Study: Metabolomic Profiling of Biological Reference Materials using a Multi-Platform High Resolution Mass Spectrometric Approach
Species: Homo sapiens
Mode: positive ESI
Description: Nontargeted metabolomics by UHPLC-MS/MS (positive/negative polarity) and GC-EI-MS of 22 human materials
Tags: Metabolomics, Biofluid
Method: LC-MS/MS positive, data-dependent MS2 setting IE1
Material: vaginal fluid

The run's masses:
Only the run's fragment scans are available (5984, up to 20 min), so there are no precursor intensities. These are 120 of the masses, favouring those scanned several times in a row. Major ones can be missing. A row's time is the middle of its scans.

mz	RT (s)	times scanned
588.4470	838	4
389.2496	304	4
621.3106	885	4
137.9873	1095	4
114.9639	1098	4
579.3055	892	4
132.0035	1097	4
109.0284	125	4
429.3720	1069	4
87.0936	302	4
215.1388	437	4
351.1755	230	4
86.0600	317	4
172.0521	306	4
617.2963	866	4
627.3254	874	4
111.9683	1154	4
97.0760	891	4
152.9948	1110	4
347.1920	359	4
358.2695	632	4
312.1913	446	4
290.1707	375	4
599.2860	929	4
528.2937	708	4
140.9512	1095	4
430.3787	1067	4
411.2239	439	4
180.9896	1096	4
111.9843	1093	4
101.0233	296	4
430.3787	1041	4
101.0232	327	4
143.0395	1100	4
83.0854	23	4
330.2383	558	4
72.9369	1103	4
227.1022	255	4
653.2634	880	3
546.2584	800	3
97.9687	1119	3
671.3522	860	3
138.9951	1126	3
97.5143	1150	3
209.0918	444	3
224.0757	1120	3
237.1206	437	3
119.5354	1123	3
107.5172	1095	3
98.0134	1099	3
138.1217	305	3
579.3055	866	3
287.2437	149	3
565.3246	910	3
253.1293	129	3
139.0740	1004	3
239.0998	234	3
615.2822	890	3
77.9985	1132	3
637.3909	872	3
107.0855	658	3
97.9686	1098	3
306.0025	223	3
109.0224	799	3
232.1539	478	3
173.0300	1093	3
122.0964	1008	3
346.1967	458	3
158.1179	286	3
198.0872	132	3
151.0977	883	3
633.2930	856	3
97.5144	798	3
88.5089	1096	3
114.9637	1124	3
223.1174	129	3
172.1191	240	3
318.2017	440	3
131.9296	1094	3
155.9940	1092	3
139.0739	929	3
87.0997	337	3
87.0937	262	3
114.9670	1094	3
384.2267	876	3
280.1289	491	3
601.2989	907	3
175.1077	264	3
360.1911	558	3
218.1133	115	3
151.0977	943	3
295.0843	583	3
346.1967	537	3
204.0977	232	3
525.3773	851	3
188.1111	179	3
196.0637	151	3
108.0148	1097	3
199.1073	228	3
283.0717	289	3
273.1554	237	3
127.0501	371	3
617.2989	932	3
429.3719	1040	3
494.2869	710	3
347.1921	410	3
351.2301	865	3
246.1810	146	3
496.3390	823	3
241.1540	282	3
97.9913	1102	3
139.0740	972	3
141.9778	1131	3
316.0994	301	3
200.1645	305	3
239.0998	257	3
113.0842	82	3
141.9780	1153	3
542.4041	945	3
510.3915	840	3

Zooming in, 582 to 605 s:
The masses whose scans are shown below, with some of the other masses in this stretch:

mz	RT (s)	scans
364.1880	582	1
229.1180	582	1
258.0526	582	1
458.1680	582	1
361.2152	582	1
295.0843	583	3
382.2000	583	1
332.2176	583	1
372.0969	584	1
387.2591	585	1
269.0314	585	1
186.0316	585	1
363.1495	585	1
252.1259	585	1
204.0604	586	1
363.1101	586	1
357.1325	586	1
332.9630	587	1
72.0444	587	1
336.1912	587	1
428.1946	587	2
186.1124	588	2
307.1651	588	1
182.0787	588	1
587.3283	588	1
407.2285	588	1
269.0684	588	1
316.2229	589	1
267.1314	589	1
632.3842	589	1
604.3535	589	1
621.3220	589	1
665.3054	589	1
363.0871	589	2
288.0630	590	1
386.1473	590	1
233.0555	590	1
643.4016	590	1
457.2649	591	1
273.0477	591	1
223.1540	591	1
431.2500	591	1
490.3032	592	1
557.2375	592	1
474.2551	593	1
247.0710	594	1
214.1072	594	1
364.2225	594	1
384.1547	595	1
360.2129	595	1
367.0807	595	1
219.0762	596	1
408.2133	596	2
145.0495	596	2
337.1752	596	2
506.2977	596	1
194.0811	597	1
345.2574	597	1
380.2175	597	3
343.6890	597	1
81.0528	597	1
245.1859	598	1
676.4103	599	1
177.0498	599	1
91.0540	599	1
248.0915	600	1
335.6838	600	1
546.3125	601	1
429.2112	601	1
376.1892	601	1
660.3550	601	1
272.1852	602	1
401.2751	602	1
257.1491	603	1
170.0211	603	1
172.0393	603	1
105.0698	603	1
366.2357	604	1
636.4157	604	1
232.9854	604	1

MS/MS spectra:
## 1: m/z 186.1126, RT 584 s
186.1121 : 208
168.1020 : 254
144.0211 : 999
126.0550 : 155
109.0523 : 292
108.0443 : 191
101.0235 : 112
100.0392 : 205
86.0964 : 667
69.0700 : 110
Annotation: The ion is C9H16NO3+.
Fragment ions:
- 69.0700 = C5H9+
- 86.0964 = C5H12N+
- 100.0392 = C4H6NO2+
- 101.0235 = C4H5O3+
- 108.0443 = C6H6NO+
- 109.0523 = C6H7NO+•
- 126.0550 = C6H8NO2+
- 168.1020 = C9H14NO2+
- 186.1121 = C9H16NO3+ precursor

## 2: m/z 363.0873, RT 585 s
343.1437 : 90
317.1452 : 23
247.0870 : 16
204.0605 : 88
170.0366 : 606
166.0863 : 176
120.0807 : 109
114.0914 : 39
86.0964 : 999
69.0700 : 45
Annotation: The ion is C15H21Cl2N2O4+. Likely class: Carboxylic acids and derivatives. This scan alone may not settle the call.
Candidates for C15H20Cl2N2O4 [M+H]+, with the chance of each:
- CC(C)CC(NC(=O)C(N)Cc1cc(Cl)c(O)c(Cl)c1)C(=O)O (in silico), p=0.13
- none of these, p=0.87
Fragment ions:
- 69.0700 = C5H9+
- 86.0964 = C5H12N+
- 120.0807 = C8H10N+
- 166.0863 = C9H12NO2+
- 170.0366 = C8H9ClNO+

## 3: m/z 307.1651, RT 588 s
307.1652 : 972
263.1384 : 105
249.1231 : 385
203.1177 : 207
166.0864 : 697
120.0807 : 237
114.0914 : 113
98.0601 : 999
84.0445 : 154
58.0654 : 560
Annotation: Tentative composition C16H23N2O4+.
Fragment ions:
- 58.0654 = C3H8N+
- 84.0445 = C4H6NO+
- 98.0601 = C5H8NO+
- 114.0914 = C6H12NO+
- 120.0807 = C8H10N+
- 166.0864 = C9H12NO2+
- 203.1177 = C12H15N2O+
- 249.1231 = C13H17N2O3+
- 263.1384 = C14H19N2O3+
- 307.1652 = C16H23N2O4+ precursor

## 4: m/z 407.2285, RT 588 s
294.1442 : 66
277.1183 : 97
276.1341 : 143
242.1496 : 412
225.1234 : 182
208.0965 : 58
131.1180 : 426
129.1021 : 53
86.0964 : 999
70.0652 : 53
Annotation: [M+H]+ of C20H30N4O5; a weak lead is Leu-Gln-Phe, CC(C)CC(N)C(=O)NC(CCC(N)=O)C(=O)NC(Cc1ccccc1)C(=O)O or something close to it. Likely class: Polypeptides.
Fragment ions:
- 70.0652 = C4H8N+
- 86.0964 = C5H12N+
- 129.1021 = C6H13N2O+
- 131.1180 = C6H15N2O+
- 208.0965 = C11H14NO3+
- 225.1234 = C11H17N2O3+
- 242.1496 = C11H20N3O3+
- 276.1341 = C14H18N3O3+
- 277.1183 = C14H17N2O4+
- 294.1442 = C14H20N3O4+

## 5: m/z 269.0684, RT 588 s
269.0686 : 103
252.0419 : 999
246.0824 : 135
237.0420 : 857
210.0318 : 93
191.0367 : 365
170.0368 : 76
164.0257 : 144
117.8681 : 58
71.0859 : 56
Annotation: Tentative composition C12H14ClN2O3+.
Fragment ions:
- 71.0859 = C5H11+
- 164.0257 = C9H7ClN+
- 170.0368 = C8H9ClNO+
- 191.0367 = C10H8ClN2+
- 210.0318 = C10H9ClNO2+
- 237.0420 = C11H10ClN2O2+
- 252.0419 = C12H11ClNO3+
- 269.0686 = C12H14ClN2O3+ precursor

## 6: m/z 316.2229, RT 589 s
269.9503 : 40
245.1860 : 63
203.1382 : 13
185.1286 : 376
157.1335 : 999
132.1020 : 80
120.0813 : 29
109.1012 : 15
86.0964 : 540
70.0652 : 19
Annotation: C15H30N3O4+; most likely C15H29N3O4 as [M+H]+. No structure assigned.
Candidates for C15H29N3O4 [M+H]+, with the chance of each:
- Ala-Ile-Ile, CCC(C)C(NC(=O)C(NC(=O)C(C)N)C(C)CC)C(=O)O, p=0.08
- Ala-Ile-Leu, CCC(C)C(NC(=O)C(C)N)C(=O)NC(CC(C)C)C(=O)O, p=0.06
- Ala-Leu-Ile, CCC(C)C(NC(=O)C(CC(C)C)NC(=O)C(C)N)C(=O)O, p=0.05
- Ala-Leu-Leu, CC(C)CC(NC(=O)C(CC(C)C)NC(=O)C(C)N)C(=O)O, p=0.03
- none of these, p=0.78
Fragment ions:
- 86.0964 = C5H12N+
- 132.1020 = C6H14NO2+
- 157.1335 = C8H17N2O+
- 185.1286 = C9H17N2O2+
- 245.1860 = C12H25N2O3+

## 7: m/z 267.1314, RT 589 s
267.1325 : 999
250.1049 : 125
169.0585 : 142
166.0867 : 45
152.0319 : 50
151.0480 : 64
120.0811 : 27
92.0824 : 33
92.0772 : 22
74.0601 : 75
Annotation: C11H20N2NaO4+; most likely C11H20N2O4 as [M+Na]+. No structure assigned. Likely class: Carboxylic acids and derivatives.
Candidates for C11H20N2O4 [M+Na]+, with the chance of each:
- isocaproylglutamine, CC(C)CCC(=O)NC(CCC(N)=O)C(=O)O, p=0.11
- hexanoylglutamine, CCCCCC(=O)NC(CCC(N)=O)C(=O)O, p=0.09
- none of these, p=0.80
Fragment ions:
- 74.0601 = C3H8NO+
- 120.0811 = C8H10N+
- 151.0480 = C5H8N2NaO2+
- 152.0319 = C5H7NNaO3+
- 166.0867 = C9H12NO2+
- 169.0585 = C5H10N2NaO3+
- 250.1049 = C11H17NNaO4+
- 267.1325 = C11H20N2NaO4+ precursor

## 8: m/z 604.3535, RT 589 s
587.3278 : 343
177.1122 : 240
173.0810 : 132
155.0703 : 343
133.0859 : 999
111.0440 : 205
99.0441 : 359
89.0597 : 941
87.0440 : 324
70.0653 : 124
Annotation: C26H54NO14+; most likely C26H50O14 as [M+NH4]+. No structure assigned.
Fragment ions:
- 87.0440 = C4H7O2+
- 89.0597 = C4H9O2+
- 99.0441 = C5H7O2+
- 111.0440 = C6H7O2+
- 133.0859 = C6H13O3+
- 155.0703 = C8H11O3+
- 173.0810 = C8H13O4+
- 177.1122 = C8H17O4+
- 587.3278 = C26H51O14+

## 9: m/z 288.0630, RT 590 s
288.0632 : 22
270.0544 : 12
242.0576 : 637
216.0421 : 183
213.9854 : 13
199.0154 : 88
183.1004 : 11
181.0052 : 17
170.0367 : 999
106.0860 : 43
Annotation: C12H15ClNO5+; most likely C12H14ClNO5 as [M+H]+. No structure assigned. Likely class: Carboxylic acids and derivatives.
Candidates for C12H14ClNO5 [M+H]+, with the chance of each:
- CC(O)C(=O)NC(Cc1ccc(O)c(Cl)c1)C(=O)O (in silico), p=0.23
- none of these, p=0.77
Fragment ions:
- 106.0860 = C4H12NO2+
- 170.0367 = C8H9ClNO+
- 199.0154 = C9H8ClO3+
- 216.0421 = C9H11ClNO3+
- 242.0576 = C11H13ClNO3+
- 288.0632 = C12H15ClNO5+ precursor

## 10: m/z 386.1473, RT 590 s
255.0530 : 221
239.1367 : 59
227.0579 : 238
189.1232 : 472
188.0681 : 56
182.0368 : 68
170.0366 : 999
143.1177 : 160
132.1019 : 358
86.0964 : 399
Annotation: C17H25ClN3O5+; most likely C17H24ClN3O5 as [M+H]+. No structure assigned. Likely class: Carboxylic acids and derivatives.
Candidates for C17H24ClN3O5 [M+H]+, with the chance of each:
- CC(C)CC(NC(=O)CNC(=O)C(N)Cc1ccc(O)c(Cl)c1)C(=O)O (in silico), p=0.18
- CCC(C)C(NC(=O)CNC(=O)C(N)Cc1ccc(O)c(Cl)c1)C(=O)O (in silico), p=0.05
- none of these, p=0.77
Fragment ions:
- 86.0964 = C5H12N+
- 132.1019 = C6H14NO2+
- 143.1177 = C7H15N2O+
- 170.0366 = C8H9ClNO+
- 182.0368 = C9H9ClNO+
- 189.1232 = C8H17N2O3+
- 227.0579 = C10H12ClN2O2+
- 255.0530 = C11H12ClN2O3+

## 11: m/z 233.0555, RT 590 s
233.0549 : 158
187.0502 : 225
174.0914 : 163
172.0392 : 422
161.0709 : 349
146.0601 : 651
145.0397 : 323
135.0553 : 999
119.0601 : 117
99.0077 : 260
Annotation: The ion is C11H9N2O4+.
Fragment ions:
- 99.0077 = C4H3O3+
- 119.0601 = C7H7N2+
- 135.0553 = C7H7N2O+
- 145.0397 = C8H5N2O+
- 146.0601 = C9H8NO+
- 161.0709 = C9H9N2O+
- 172.0392 = C10H6NO2+
- 187.0502 = C10H7N2O2+
- 233.0549 = C11H9N2O4+ precursor

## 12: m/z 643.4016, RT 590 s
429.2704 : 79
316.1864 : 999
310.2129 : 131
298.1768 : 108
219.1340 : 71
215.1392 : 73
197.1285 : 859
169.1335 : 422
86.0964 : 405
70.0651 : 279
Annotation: C30H55N6O9+; most likely C30H54N6O9 as [M+H]+. No structure assigned. Likely class: Polypeptides.
Fragment ions:
- 70.0651 = C4H8N+
- 86.0964 = C5H12N+
- 169.1335 = C9H17N2O+
- 197.1285 = C10H17N2O2+
- 215.1392 = C10H19N2O3+
- 219.1340 = C9H19N2O4+
- 298.1768 = C14H24N3O4+
- 310.2129 = C16H28N3O3+
- 316.1864 = C14H26N3O5+
- 429.2704 = C20H37N4O6+

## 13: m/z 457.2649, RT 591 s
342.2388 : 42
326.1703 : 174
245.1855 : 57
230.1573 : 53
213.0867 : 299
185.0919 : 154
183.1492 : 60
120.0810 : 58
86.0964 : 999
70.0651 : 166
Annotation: C21H37N4O7+; most likely C21H36N4O7 as [M+H]+. No structure assigned.
Fragment ions:
- 70.0651 = C4H8N+
- 86.0964 = C5H12N+
- 120.0810 = C8H10N+
- 183.1492 = C10H19N2O+
- 185.0919 = C8H13N2O3+
- 213.0867 = C9H13N2O4+
- 245.1855 = C12H25N2O3+
- 326.1703 = C15H24N3O5+
- 342.2388 = C17H32N3O4+

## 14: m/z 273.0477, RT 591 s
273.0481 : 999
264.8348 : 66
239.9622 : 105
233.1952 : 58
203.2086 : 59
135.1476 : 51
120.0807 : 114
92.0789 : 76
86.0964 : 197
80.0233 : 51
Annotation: The ion is C11H10N2NaO5+. This ion alone may not settle the call.

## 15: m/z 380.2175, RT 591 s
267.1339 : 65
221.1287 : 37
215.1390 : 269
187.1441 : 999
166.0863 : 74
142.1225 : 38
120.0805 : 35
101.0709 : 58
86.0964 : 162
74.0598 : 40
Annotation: C19H30N3O5+; most likely C19H29N3O5 as [M+H]+. No structure assigned. Likely class: Polypeptides.
Candidates for C19H29N3O5 [M+H]+, with the chance of each:
- Thr-Ile-Phe, CCC(C)C(NC(=O)C(N)C(C)O)C(=O)NC(Cc1ccccc1)C(=O)O, p=0.44
- Thr-Leu-Phe, CC(C)CC(NC(=O)C(N)C(C)O)C(=O)NC(Cc1ccccc1)C(=O)O, p=0.07
- none of these, p=0.49
Fragment ions:
- 86.0964 = C5H12N+
- 101.0709 = C4H9N2O+
- 166.0863 = C9H12NO2+
- 187.1441 = C9H19N2O2+
- 215.1390 = C10H19N2O3+
- 267.1339 = C13H19N2O4+

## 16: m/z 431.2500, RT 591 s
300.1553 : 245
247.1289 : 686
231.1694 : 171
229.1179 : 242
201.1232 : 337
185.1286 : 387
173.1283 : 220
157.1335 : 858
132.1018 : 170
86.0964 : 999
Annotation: C19H35N4O7+; most likely C19H34N4O7 as [M+H]+. No structure assigned. Likely class: Polypeptides.
Fragment ions:
- 86.0964 = C5H12N+
- 132.1018 = C6H14NO2+
- 157.1335 = C8H17N2O+
- 173.1283 = C8H17N2O2+
- 185.1286 = C9H17N2O2+
- 201.1232 = C9H17N2O3+
- 229.1179 = C10H17N2O4+
- 231.1694 = C11H23N2O3+
- 247.1289 = C10H19N2O5+
- 300.1553 = C13H22N3O5+

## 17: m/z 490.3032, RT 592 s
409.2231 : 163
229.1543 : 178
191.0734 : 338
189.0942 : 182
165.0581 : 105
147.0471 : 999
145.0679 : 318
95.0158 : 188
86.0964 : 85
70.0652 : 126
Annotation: Low-mass fragments fit 86.0964 C5H12N+, 70.0652 C4H8N+. Formula: undetermined. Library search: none.

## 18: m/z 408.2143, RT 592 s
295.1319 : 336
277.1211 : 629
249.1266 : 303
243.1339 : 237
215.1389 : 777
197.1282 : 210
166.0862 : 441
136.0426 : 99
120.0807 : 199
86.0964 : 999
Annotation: [M+H]+ of C20H29N3O6; a weak lead is Ile-Glu-Phe, CCC(C)C(N)C(=O)NC(CCC(=O)O)C(=O)NC(Cc1ccccc1)C(=O)O or something close to it.
Candidates for C20H29N3O6 [M+H]+, with the chance of each:
- Ile-Glu-Phe, CCC(C)C(N)C(=O)NC(CCC(=O)O)C(=O)NC(Cc1ccccc1)C(=O)O, p=0.34
- Leu-Glu-Phe, CC(C)CC(N)C(=O)NC(CCC(=O)O)C(=O)NC(Cc1ccccc1)C(=O)O, p=0.09
- Glu-Ile-Phe, CCC(C)C(NC(=O)C(N)CCC(=O)O)C(=O)NC(Cc1ccccc1)C(=O)O, p=0.04
- none of these, p=0.53
Fragment ions:
- 86.0964 = C5H12N+
- 120.0807 = C8H10N+
- 166.0862 = C9H12NO2+
- 197.1282 = C10H17N2O2+
- 215.1389 = C10H19N2O3+
- 243.1339 = C11H19N2O4+
- 249.1266 = C18H17O+
- 277.1211 = C17H15N3O+•
- 295.1319 = C19H19O3+

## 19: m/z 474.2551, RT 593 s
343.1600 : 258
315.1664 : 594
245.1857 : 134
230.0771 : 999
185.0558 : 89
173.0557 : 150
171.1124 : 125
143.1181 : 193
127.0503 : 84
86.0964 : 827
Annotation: Tentative composition C20H36N5O8+.
Fragment ions:
- 86.0964 = C5H12N+
- 127.0503 = C5H7N2O2+
- 143.1181 = C7H15N2O+
- 171.1124 = C8H15N2O2+
- 173.0557 = C6H9N2O4+
- 185.0558 = C7H9N2O4+
- 230.0771 = C8H12N3O5+
- 245.1857 = C12H25N2O3+
- 315.1664 = C13H23N4O5+
- 343.1600 = C14H23N4O6+

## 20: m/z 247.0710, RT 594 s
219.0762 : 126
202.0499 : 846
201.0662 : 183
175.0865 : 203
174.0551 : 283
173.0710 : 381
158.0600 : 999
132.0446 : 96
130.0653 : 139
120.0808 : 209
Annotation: C12H11N2O4+; most likely C12H10N2O4 as [M+H]+. No structure assigned.
Candidates for C12H10N2O4 [M+H]+, with the chance of each:
- O=C1NC2(C(=O)O)CCC(=O)N2c2ccccc21, p=0.15
- none of these, p=0.85
Fragment ions:
- 130.0653 = C9H8N+
- 132.0446 = C8H6NO+
- 158.0600 = C10H8NO+
- 173.0710 = C10H9N2O+
- 174.0551 = C10H8NO2+
- 175.0865 = C10H11N2O+
- 201.0662 = C11H9N2O2+
- 202.0499 = C11H8NO3+
- 219.0762 = C11H11N2O3+

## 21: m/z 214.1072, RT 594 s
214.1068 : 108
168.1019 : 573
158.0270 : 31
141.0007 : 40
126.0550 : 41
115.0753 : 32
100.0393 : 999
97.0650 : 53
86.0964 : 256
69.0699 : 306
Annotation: The ion is C10H16NO4+. Likely class: Carboxylic acids and derivatives.
Fragment ions:
- 69.0699 = C5H9+
- 86.0964 = C5H12N+
- 97.0650 = C6H9O+
- 100.0393 = C4H6NO2+
- 126.0550 = C6H8NO2+
- 168.1019 = C9H14NO2+
- 214.1068 = C10H16NO4+ precursor

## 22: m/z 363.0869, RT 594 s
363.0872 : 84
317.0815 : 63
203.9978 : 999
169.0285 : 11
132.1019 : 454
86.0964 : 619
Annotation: C15H21Cl2N2O4+; most likely C15H20Cl2N2O4 as [M+H]+. No structure assigned. Likely class: Carboxylic acids and derivatives.
Candidates for C15H20Cl2N2O4 [M+H]+, with the chance of each:
- CC(C)CC(NC(=O)C(N)Cc1cc(Cl)c(O)c(Cl)c1)C(=O)O (in silico), p=0.15
- none of these, p=0.85
Fragment ions:
- 86.0964 = C5H12N+
- 132.1019 = C6H14NO2+
- 203.9978 = C8H8Cl2NO+
- 317.0815 = C14H19Cl2N2O2+
- 363.0872 = C15H21Cl2N2O4+ precursor

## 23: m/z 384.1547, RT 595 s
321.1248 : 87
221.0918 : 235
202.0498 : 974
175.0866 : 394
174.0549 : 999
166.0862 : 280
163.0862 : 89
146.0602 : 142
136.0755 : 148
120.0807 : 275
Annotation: C20H22N3O5+; most likely C20H21N3O5 as [M+H]+. No structure assigned. Likely class: Carboxylic acids and derivatives.
Candidates for C20H21N3O5 [M+H]+, with the chance of each:
- NC(CC(=O)c1ccccc1NC=O)C(=O)NC(Cc1ccccc1)C(=O)O, p=0.39
- Nc1ccccc1C(=O)CC(NC=O)C(=O)NC(Cc1ccccc1)C(=O)O (in silico), p=0.04
- none of these, p=0.57
Fragment ions:
- 120.0807 = C8H10N+
- 136.0755 = C8H10NO+
- 146.0602 = C9H8NO+
- 163.0862 = C9H11N2O+
- 166.0862 = C9H12NO2+
- 174.0549 = C10H8NO2+
- 175.0866 = C10H11N2O+
- 202.0498 = C11H8NO3+
- 221.0918 = C11H13N2O3+

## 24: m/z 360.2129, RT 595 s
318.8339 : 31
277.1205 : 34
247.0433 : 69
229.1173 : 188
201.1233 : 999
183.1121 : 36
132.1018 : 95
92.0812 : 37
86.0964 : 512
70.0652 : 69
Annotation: [M+H]+ of C16H29N3O6; a weak lead is Asp-Ile-Ile, CCC(C)C(NC(=O)C(NC(=O)C(N)CC(=O)O)C(C)CC)C(=O)O or something close to it.
Fragment ions:
- 70.0652 = C4H8N+
- 86.0964 = C5H12N+
- 132.1018 = C6H14NO2+
- 201.1233 = C9H17N2O3+
- 229.1173 = C10H17N2O4+

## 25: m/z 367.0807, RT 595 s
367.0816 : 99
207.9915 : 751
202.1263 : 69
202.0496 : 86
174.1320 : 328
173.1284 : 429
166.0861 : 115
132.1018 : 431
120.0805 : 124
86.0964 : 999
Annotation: Low-mass fragments fit 173.1284 C8H17N2O2+, 132.1018 C6H14NO2+, 120.0805 C8H10N+, 86.0964 C5H12N+. Often a marker: 86.0964 (leucine or isoleucine immonium); isomers are possible. Ranked ion formulas (unconfirmed): C12H19N2O9S+, score 0.46. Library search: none.

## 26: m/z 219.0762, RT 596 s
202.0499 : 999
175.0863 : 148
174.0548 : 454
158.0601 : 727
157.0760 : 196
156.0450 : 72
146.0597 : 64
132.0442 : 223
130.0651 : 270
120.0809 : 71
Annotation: C11H11N2O3+; most likely C11H10N2O3 as [M+H]+. No structure assigned.
Candidates for C11H10N2O3 [M+H]+, with the chance of each:
- 2-amino-3-(2-oxoindol-3-yl)propanoic acid, NC(CC1=c2ccccc2=NC1=O)C(=O)O, p=0.15
- 2-amino-2-(4-oxo-1H-quinolin-3-yl)acetic acid, NC(C(=O)O)c1c[nH]c2ccccc2c1=O, p=0.05
- 2-amino-3-(1H-indol-3-yl)-3-oxopropanoic acid, NC(C(=O)O)C(=O)c1c[nH]c2ccccc12, p=0.04
- none of these, p=0.76
Fragment ions:
- 120.0809 = C8H10N+
- 130.0651 = C9H8N+
- 132.0442 = C8H6NO+
- 146.0597 = C9H8NO+
- 156.0450 = C10H6NO+
- 157.0760 = C10H9N2+
- 158.0601 = C10H8NO+
- 174.0548 = C10H8NO2+
- 175.0863 = C10H11N2O+
- 202.0499 = C11H8NO3+

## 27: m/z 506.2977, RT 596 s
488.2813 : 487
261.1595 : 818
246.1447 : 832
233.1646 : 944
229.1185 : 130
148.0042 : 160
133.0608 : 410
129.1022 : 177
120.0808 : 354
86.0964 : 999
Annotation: Low-mass fragments fit 129.1022 C6H13N2O+, 120.0808 C8H10N+, 86.0964 C5H12N+. Often a marker: 120.0808 (phenylalanine immonium), 86.0964 (leucine or isoleucine immonium); isomers are possible. Formula: undetermined. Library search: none.

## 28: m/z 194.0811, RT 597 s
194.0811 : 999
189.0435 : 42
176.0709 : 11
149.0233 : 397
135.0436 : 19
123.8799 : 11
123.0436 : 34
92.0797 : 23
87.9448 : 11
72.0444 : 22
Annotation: The ion is C10H12NO3+. Likely class: Benzene and substituted derivatives.
Fragment ions:
- 72.0444 = C3H6NO+
- 123.0436 = C7H7O2+
- 135.0436 = C8H7O2+
- 149.0233 = C8H5O3+
- 194.0811 = C10H12NO3+ precursor

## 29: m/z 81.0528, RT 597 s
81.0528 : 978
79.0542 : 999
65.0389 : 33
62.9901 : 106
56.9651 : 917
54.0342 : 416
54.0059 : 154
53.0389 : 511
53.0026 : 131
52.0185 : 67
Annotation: Formula: undetermined. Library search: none.

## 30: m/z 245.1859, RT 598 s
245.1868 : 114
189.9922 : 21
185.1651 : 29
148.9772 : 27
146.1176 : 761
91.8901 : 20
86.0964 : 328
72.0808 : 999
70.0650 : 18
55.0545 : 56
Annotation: C12H25N2O3+; most likely C12H24N2O3 as [M+H]+. No structure assigned. Likely class: Carboxylic acids and derivatives.
Fragment ions:
- 55.0545 = C4H7+
- 72.0808 = C4H10N+
- 86.0964 = C5H12N+
- 146.1176 = C7H16NO2+
- 245.1868 = C12H25N2O3+ precursor

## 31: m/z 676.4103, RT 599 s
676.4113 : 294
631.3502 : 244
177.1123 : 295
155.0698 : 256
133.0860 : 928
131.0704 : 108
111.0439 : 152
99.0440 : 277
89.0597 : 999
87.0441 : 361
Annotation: Tentative composition C30H62NO15+.
Candidates for C30H58O15 [M+NH4]+, with the chance of each:
- CCOCCOCCOCCOCCOCCOC1COC2C(OCCOCCOCCOCCOCCOCCO)COC12 (in silico), p=0.12
- none of these, p=0.88
Fragment ions:
- 87.0441 = C4H7O2+
- 89.0597 = C4H9O2+
- 99.0440 = C5H7O2+
- 111.0439 = C6H7O2+
- 131.0704 = C6H11O3+
- 133.0860 = C6H13O3+
- 155.0698 = C8H11O3+
- 177.1123 = C8H17O4+
- 676.4113 = C30H62NO15+ precursor

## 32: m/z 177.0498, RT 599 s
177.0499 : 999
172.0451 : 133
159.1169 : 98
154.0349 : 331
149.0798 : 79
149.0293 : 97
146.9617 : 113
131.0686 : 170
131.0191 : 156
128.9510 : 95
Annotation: Formula: undetermined. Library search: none.

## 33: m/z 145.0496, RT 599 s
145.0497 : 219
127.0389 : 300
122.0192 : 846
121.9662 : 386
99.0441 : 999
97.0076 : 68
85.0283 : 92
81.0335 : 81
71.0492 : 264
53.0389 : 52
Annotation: The ion is C6H9O4+.
Fragment ions:
- 53.0389 = C4H5+
- 71.0492 = C4H7O+
- 81.0335 = C5H5O+
- 85.0283 = C4H5O2+
- 99.0441 = C5H7O2+
- 127.0389 = C6H7O3+
- 145.0497 = C6H9O4+ precursor

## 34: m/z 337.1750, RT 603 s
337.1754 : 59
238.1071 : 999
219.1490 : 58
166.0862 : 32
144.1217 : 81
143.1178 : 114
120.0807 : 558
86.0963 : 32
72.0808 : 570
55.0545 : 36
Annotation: C17H25N2O5+; most likely C17H24N2O5 as [M+H]+. No structure assigned. Likely class: Carboxylic acids and derivatives.
Fragment ions:
- 72.0808 = C4H10N+
- 120.0807 = C8H10N+
- 143.1178 = C7H15N2O+
- 219.1490 = C13H19N2O+
- 238.1071 = C12H16NO4+
- 337.1754 = C17H25N2O5+ precursor

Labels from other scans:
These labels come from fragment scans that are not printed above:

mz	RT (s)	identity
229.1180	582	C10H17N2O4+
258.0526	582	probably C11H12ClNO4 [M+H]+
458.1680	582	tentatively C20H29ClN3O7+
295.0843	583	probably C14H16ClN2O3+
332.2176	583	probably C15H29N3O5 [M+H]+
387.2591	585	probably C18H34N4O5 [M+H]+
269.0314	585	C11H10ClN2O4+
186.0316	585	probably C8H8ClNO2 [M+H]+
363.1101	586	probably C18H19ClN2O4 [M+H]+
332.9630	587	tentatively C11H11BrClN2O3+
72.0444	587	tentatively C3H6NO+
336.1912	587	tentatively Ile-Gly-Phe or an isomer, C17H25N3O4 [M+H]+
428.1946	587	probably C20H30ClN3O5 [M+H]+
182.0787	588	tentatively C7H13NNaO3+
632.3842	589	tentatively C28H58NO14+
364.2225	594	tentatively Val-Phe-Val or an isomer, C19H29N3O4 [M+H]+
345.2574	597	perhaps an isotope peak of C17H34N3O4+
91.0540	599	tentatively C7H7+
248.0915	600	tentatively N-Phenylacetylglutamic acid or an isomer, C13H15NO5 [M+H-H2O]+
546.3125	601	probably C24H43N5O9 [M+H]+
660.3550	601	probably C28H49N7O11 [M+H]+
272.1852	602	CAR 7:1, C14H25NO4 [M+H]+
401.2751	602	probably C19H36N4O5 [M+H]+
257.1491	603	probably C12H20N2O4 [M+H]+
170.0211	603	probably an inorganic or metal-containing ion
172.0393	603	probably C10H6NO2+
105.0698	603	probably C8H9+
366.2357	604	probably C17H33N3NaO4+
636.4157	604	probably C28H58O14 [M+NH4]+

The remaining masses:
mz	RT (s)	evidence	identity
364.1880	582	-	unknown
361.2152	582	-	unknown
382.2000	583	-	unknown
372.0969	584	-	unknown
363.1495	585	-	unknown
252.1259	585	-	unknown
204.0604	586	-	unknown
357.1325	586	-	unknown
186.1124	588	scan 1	C9H16NO3+
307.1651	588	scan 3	tentatively C16H23N2O4+
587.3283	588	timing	probably [M+H]+ of the molecule that gives 604.3535 (C26H50O14)
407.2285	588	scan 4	tentatively Leu-Gln-Phe or an isomer, C20H30N4O5 [M+H]+
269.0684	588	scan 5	tentatively C12H14ClN2O3+
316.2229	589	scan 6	probably C15H29N3O4 [M+H]+
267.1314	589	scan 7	probably C11H20N2O4 [M+Na]+
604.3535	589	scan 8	probably C26H50O14 [M+NH4]+
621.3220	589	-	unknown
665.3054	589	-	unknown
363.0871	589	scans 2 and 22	probably C15H20Cl2N2O4 [M+H]+
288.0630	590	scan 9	probably C12H14ClNO5 [M+H]+
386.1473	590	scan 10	probably C17H24ClN3O5 [M+H]+
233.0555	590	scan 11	C11H9N2O4+
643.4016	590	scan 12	probably C30H54N6O9 [M+H]+
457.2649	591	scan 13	probably C21H36N4O7 [M+H]+
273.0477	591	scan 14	probably C11H10N2NaO5+
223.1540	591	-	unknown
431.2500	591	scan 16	probably C19H34N4O7 [M+H]+
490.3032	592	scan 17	unknown
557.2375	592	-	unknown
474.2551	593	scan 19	tentatively C20H36N5O8+
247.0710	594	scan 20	probably C12H10N2O4 [M+H]+
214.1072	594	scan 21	C10H16NO4+
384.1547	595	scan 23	probably C20H21N3O5 [M+H]+
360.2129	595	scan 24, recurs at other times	tentatively Asp-Ile-Ile or an isomer, C16H29N3O6 [M+H]+ (perhaps background, or a peak's tail)
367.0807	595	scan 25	unknown
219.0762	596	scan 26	probably C11H10N2O3 [M+H]+
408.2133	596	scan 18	tentatively Ile-Glu-Phe or an isomer, C20H29N3O6 [M+H]+
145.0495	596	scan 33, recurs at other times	C6H9O4+ (perhaps background, or a peak's tail)
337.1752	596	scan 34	probably C17H24N2O5 [M+H]+
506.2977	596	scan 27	unknown
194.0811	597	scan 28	C10H12NO3+
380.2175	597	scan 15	probably C19H29N3O5 [M+H]+
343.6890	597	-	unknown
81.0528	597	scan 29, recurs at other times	unknown (perhaps background, or a peak's tail)
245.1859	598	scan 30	probably C12H24N2O3 [M+H]+
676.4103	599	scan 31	tentatively C30H62NO15+
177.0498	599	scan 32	unknown
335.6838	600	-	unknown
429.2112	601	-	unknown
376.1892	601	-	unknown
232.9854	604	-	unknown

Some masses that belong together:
- At 589 s, 2 masses probably come from one molecule, C26H50O14: 604.3535 [M+NH4]+ and 587.3283 [M+H]+.